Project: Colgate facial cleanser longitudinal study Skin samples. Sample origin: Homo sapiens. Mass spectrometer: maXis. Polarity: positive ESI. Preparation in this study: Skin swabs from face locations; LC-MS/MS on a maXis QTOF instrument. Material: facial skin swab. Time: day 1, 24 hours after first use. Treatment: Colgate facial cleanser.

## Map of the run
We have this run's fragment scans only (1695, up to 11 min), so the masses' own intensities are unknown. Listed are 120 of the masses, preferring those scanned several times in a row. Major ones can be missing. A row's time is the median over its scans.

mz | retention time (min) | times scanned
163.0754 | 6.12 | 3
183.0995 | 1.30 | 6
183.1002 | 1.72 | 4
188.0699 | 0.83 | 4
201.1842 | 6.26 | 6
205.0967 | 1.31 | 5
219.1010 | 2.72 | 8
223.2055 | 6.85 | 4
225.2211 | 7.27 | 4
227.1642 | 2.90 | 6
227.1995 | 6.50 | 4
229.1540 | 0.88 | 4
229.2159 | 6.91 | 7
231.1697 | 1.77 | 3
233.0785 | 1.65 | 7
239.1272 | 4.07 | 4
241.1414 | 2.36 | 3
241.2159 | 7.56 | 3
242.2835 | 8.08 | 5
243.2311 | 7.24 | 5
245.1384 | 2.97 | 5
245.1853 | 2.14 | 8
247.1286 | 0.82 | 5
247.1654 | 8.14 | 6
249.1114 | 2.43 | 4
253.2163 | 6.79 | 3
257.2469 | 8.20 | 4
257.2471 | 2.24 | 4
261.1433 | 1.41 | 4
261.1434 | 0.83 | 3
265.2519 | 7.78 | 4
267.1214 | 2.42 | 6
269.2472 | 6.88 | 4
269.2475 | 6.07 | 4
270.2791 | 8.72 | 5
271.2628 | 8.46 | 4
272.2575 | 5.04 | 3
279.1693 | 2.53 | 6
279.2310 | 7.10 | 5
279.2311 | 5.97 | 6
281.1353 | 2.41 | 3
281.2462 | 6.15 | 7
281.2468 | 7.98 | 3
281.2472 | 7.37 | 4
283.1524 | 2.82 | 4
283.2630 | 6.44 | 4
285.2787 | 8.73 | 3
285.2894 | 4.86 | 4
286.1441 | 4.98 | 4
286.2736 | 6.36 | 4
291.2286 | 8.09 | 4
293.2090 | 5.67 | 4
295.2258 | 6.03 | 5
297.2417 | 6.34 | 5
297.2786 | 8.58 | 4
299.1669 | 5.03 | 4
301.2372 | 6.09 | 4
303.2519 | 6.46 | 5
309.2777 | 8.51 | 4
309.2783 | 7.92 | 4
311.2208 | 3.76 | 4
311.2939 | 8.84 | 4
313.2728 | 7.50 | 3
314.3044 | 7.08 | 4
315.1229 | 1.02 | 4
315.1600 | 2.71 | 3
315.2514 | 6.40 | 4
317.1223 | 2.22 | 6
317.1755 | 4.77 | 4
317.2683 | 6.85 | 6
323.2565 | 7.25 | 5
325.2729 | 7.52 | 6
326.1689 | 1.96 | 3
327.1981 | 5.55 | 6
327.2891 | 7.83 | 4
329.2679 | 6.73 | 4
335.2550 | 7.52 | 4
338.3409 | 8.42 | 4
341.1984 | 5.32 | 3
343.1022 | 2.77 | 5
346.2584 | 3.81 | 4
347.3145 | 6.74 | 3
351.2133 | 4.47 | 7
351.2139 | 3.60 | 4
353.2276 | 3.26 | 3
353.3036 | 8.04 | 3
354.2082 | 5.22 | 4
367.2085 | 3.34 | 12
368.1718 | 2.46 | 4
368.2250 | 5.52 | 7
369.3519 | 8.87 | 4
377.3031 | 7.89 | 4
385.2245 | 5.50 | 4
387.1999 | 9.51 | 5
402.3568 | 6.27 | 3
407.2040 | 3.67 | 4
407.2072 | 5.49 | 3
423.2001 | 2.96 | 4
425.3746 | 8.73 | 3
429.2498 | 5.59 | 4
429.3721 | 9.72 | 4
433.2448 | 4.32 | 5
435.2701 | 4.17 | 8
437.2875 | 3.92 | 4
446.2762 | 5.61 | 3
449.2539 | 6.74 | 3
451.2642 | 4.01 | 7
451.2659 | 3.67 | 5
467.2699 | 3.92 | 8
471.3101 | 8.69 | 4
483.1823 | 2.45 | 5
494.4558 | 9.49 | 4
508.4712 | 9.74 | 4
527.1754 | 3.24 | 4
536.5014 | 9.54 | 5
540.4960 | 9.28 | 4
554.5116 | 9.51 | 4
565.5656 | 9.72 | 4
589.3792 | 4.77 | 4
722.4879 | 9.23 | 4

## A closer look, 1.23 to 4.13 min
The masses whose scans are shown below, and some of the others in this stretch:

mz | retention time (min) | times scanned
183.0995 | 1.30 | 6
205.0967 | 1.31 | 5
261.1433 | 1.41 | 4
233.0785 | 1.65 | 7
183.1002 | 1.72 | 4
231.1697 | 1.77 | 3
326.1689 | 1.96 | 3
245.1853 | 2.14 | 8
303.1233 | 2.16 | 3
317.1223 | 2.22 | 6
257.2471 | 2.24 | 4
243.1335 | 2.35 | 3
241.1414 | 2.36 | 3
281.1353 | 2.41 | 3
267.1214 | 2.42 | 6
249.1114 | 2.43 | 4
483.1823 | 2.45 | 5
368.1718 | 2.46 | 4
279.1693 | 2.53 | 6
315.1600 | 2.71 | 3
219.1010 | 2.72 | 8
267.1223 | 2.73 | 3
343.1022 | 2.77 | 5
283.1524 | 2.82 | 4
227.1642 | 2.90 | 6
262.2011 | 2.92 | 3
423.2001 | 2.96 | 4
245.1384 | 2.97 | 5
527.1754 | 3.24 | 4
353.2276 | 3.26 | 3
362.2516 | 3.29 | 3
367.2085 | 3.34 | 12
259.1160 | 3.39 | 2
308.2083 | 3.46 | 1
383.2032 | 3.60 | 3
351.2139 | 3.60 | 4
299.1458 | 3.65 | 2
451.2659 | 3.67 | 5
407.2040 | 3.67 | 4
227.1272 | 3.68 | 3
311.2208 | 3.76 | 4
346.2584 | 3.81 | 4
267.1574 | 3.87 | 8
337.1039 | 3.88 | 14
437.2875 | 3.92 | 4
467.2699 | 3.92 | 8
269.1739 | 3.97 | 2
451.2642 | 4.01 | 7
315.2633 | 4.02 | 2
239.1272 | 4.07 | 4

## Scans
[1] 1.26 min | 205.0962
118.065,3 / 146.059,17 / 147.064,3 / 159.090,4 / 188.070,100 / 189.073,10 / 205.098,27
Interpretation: Level 2: Tryptophan | C11H12N2O2 | [M+H]+ | NC(Cc1c[nH]c2ccccc12)C(=O)O Alternative with the same formula: O=C(O)CNCc1c[nH]c2ccccc12.
Peak assignments: 118.065 C8H8N+ loss of C3H5NO2; 146.059 C9H8NO+ loss of C2H5NO; 159.090 C10H11N2+ loss of CH2O2; 188.070 C11H10NO2+ loss of NH3; 205.098 C11H13N2O2+ (precursor)

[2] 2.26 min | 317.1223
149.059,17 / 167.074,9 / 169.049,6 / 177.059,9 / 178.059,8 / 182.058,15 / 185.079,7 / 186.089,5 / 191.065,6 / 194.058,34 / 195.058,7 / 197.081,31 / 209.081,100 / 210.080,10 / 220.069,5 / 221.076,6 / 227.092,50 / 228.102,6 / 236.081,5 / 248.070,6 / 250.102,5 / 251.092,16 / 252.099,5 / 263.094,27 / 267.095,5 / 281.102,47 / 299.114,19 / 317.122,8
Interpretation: C14H21O8+; most likely C14H20O8 as [M+H]+. No structure assigned.
Peak assignments: 149.059 C9H9O2+; 169.049 C8H9O4+; 185.079 C9H13O4+; 197.081 C10H13O4+; 209.081 C11H13O4+; 227.092 C11H15O5+ loss of C3H6O3; 251.092 C13H15O5+; 281.102 C14H17O6+ loss of 2 H2O; 299.114 C14H19O7+ loss of H2O; 317.122 C14H21O8+ (precursor)

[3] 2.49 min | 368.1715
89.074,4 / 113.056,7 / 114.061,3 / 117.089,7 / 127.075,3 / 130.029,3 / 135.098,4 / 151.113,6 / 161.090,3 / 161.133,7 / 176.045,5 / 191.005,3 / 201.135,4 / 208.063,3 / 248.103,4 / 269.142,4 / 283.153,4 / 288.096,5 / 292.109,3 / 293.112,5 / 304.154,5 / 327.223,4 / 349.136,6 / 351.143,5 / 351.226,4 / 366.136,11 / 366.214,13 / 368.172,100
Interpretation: Mass differences fit CH2O2 + H2O to 304.154. Fragments with one fitting formula: 161.133 C12H17+. No formula scored well. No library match.

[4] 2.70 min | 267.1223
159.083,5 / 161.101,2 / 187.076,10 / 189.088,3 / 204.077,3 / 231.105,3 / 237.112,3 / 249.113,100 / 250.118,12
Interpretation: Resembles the [M+H]+ spectrum of Citrinin (CC1=c2c(C)c(O)c(C(=O)O)c(O)c2=COC1C, m/z 251.0914); the precursor differs by +CH4. Likely C14H18O5, observed as [M+H]+. Treat the relationship as a lead only.
Peak assignments: 187.076 C12H11O2+; 249.113 C14H17O4+ loss of H2O

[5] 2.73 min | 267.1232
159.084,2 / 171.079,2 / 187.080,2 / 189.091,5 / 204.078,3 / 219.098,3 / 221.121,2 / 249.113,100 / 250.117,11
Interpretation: C14H19O5+; most likely C14H18O5 as [M+H]+. No structure assigned.
Peak assignments: 189.091 C12H13O2+ loss of C2H6O3; 249.113 C14H17O4+ loss of H2O

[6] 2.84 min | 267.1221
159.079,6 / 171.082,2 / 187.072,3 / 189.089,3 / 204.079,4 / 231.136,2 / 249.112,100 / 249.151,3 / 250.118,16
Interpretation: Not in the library, but it fragments like Hydroxy-spiciferinone (CCC1(C)C(=O)C=C2C(C)=C(C)OCC2(O)C1=O) offset by +15.9949 = +O. So [M+H]+ of C14H18O5. The scaffold is a hypothesis.
Peak assignments: 159.079 C11H11O+; 189.089 C12H13O2+ loss of C2H6O3; 249.112 C14H17O4+ loss of H2O

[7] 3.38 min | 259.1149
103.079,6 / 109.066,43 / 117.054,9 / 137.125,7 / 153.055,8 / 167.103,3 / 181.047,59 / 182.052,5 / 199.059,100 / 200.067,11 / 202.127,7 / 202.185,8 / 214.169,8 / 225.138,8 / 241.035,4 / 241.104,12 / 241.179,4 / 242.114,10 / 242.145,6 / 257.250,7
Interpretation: Mass differences fit H2O to 241.104. Fragments with one fitting formula: 117.054 C5H9O3+, 109.066 C7H9O+. No formula scored well. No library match.

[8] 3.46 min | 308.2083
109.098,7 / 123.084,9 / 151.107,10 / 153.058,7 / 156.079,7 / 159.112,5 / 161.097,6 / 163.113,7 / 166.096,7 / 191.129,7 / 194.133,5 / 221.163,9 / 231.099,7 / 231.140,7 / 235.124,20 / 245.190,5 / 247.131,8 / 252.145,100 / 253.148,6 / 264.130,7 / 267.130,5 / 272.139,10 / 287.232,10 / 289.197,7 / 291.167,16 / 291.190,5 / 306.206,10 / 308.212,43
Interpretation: Mass differences fit C4H8 to 252.145. No formula scored well. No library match.

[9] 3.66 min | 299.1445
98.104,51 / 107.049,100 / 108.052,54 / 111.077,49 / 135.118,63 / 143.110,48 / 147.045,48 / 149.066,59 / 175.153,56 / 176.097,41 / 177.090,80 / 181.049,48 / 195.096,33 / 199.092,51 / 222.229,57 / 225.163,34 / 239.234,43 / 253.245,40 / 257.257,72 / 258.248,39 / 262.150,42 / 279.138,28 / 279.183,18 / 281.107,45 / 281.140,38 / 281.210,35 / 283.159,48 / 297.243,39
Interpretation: Mass differences fit HF to 279.138. Fragments with one fitting formula: 135.118 C10H15+. No formula scored well. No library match.

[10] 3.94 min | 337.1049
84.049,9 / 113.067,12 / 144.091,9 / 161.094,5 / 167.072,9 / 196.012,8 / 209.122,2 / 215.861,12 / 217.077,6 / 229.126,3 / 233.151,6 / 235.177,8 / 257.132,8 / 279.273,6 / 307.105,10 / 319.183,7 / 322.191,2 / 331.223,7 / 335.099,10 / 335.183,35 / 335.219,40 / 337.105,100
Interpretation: Best ion formula, uncertain: C18H18NaO5+. This ion alone may not settle the call.

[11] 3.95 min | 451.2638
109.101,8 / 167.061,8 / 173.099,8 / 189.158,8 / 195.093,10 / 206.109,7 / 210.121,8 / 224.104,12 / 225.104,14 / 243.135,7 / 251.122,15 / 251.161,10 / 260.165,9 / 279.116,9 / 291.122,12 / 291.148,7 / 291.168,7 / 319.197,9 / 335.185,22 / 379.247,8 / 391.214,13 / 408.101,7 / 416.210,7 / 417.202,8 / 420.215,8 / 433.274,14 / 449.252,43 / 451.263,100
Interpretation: Fragments with one fitting formula: 109.101 C8H13+. No formula scored well. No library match.

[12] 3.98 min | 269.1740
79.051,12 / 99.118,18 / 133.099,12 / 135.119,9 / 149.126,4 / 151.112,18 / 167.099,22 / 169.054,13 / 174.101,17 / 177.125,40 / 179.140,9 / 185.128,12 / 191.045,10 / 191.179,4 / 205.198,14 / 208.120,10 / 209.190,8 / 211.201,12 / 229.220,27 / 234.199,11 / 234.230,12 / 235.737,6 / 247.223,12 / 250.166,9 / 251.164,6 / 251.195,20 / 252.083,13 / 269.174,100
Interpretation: Best ion formula, uncertain: C15H25O4+. Much of the strong signal is not assigned to this ion.

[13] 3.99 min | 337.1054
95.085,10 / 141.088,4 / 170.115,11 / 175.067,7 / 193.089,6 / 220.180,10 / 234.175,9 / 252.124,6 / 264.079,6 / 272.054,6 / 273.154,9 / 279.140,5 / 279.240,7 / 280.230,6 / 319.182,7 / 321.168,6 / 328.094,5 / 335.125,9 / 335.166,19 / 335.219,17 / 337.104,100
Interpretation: Best ion formula, uncertain: C18H18NaO5+. This ion alone may not settle the call.

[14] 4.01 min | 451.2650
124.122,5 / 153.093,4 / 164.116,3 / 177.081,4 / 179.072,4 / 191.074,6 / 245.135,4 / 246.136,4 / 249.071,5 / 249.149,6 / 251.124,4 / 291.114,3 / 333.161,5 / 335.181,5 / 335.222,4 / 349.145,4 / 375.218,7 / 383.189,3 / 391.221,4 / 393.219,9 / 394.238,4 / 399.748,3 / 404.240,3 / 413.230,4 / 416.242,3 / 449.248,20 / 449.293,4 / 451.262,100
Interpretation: Best ion formula, uncertain: C23H40NaO7+. The call may need more than this one scan.

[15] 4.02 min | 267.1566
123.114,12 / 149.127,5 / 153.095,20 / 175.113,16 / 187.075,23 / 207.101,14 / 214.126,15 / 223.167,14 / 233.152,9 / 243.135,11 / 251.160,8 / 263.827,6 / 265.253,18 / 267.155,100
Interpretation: Best ion formula, uncertain: C13H24NaO4+. A better scan would help confirm this.

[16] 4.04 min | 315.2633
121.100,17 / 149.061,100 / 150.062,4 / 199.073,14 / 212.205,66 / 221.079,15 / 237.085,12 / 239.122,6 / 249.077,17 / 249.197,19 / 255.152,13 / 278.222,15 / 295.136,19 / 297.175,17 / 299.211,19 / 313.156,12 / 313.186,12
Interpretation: The ion is C17H35N2O3+. A better scan would help confirm this. Much of the strong signal is not assigned to this ion.

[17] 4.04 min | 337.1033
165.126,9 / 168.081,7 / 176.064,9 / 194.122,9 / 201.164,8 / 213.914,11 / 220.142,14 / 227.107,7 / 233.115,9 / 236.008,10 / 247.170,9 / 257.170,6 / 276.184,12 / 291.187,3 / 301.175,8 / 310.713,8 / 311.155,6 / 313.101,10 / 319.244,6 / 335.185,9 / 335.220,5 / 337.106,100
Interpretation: Best ion formula, uncertain: C18H18NaO5+. This ion alone may not settle the call.

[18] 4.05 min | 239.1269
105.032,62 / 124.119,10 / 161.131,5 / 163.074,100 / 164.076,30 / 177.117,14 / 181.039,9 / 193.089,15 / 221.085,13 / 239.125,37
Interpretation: The ion is C13H19O4+. A better scan would help confirm this.

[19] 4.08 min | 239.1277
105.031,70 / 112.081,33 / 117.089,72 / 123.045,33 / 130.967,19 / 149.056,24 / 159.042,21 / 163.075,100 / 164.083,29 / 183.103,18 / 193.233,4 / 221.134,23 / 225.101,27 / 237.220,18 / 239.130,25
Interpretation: C13H19O4+; most likely C13H18O4 as [M+H]+. No structure assigned.

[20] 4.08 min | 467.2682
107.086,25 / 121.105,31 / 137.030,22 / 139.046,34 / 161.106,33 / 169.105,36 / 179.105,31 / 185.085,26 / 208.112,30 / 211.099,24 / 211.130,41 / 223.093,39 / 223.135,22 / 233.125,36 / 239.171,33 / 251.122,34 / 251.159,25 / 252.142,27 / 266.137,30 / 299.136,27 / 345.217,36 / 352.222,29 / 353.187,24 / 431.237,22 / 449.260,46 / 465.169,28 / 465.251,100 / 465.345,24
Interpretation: Mass differences fit H2O to 449.260. Fragments with one fitting formula: 107.086 C8H11+. Ranked ion formulas (unconfirmed): C23H39N4O4S+, score 0.19. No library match.

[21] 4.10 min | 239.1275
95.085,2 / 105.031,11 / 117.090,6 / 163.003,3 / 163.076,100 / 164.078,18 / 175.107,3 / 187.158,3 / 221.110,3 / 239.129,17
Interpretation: C13H19O4+; most likely C13H18O4 as [M+H]+. No structure assigned. A better scan would help confirm this.
Structure candidates for C13H18O4 [M+H]+, most likely first: 1-(2-hydroxypropoxy)propan-2-yl benzoate, CC(O)COCC(C)OC(=O)c1ccccc1, p=17%; 1-(1-hydroxypropan-2-yloxy)propan-2-yl benzoate, CC(CO)OCC(C)OC(=O)c1ccccc1, p=8%; 2-(2-hydroxypropoxy)propyl benzoate, CC(O)COC(C)COC(=O)c1ccccc1, p=8%; 3-(3-hydroxypropoxy)propyl benzoate, O=C(OCCCOCCCO)c1ccccc1, p=5%; 2-(1-hydroxypropan-2-yloxy)propyl benzoate, CC(CO)OC(C)COC(=O)c1ccccc1, p=4%; not listed, p=58%
Peak assignments: 117.090 C6H13O2+; 163.076 C10H11O2+ loss of C3H8O2; 239.129 C13H19O4+ (precursor)

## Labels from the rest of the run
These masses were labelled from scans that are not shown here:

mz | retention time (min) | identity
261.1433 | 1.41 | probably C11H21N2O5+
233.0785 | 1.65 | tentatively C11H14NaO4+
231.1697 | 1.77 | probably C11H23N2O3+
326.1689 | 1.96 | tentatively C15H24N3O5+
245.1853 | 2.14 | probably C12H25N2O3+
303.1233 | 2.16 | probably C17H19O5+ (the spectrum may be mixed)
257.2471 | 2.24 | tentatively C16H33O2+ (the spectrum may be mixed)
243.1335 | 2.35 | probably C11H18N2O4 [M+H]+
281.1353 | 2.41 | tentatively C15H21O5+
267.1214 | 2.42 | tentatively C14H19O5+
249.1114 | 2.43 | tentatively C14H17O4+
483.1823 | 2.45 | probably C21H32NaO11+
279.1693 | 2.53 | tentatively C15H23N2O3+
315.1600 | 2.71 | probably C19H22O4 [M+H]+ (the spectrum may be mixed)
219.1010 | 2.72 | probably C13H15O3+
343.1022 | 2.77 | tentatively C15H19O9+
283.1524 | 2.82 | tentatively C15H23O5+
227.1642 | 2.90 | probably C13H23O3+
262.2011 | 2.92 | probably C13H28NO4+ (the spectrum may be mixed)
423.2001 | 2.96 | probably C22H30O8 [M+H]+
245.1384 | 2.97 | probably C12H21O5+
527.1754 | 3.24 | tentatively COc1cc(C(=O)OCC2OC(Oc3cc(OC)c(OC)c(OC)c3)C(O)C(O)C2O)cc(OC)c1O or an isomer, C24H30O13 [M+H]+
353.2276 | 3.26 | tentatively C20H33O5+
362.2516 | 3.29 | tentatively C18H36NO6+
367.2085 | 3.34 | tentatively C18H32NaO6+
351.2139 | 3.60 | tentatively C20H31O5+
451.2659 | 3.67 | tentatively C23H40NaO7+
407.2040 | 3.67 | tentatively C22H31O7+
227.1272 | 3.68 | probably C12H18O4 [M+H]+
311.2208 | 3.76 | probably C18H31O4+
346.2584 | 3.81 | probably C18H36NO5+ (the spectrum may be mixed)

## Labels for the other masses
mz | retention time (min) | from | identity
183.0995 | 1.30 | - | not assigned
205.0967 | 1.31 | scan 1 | putatively Tryptophan or an isomer, C11H12N2O2 [M+H]+
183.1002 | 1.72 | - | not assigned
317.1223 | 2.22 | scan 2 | probably C14H20O8 [M+H]+
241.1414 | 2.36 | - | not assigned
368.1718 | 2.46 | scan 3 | not assigned
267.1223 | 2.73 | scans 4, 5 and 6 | probably C14H18O5 [M+H]+
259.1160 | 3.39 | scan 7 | not assigned
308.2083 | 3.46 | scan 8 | not assigned
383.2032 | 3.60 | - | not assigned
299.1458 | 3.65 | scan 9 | not assigned
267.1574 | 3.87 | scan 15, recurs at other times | tentatively C13H24NaO4+ (perhaps background, or a peak's tail)
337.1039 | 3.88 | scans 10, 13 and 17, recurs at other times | tentatively C18H18NaO5+ (perhaps background, or a peak's tail)
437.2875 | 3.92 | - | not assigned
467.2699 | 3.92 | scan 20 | not assigned
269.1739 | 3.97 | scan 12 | tentatively C15H25O4+ (the spectrum may be mixed)
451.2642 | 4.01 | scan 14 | tentatively C23H40NaO7+
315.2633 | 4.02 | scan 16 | probably C17H35N2O3+ (the spectrum may be mixed)
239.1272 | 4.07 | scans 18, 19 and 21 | probably C13H18O4 [M+H]+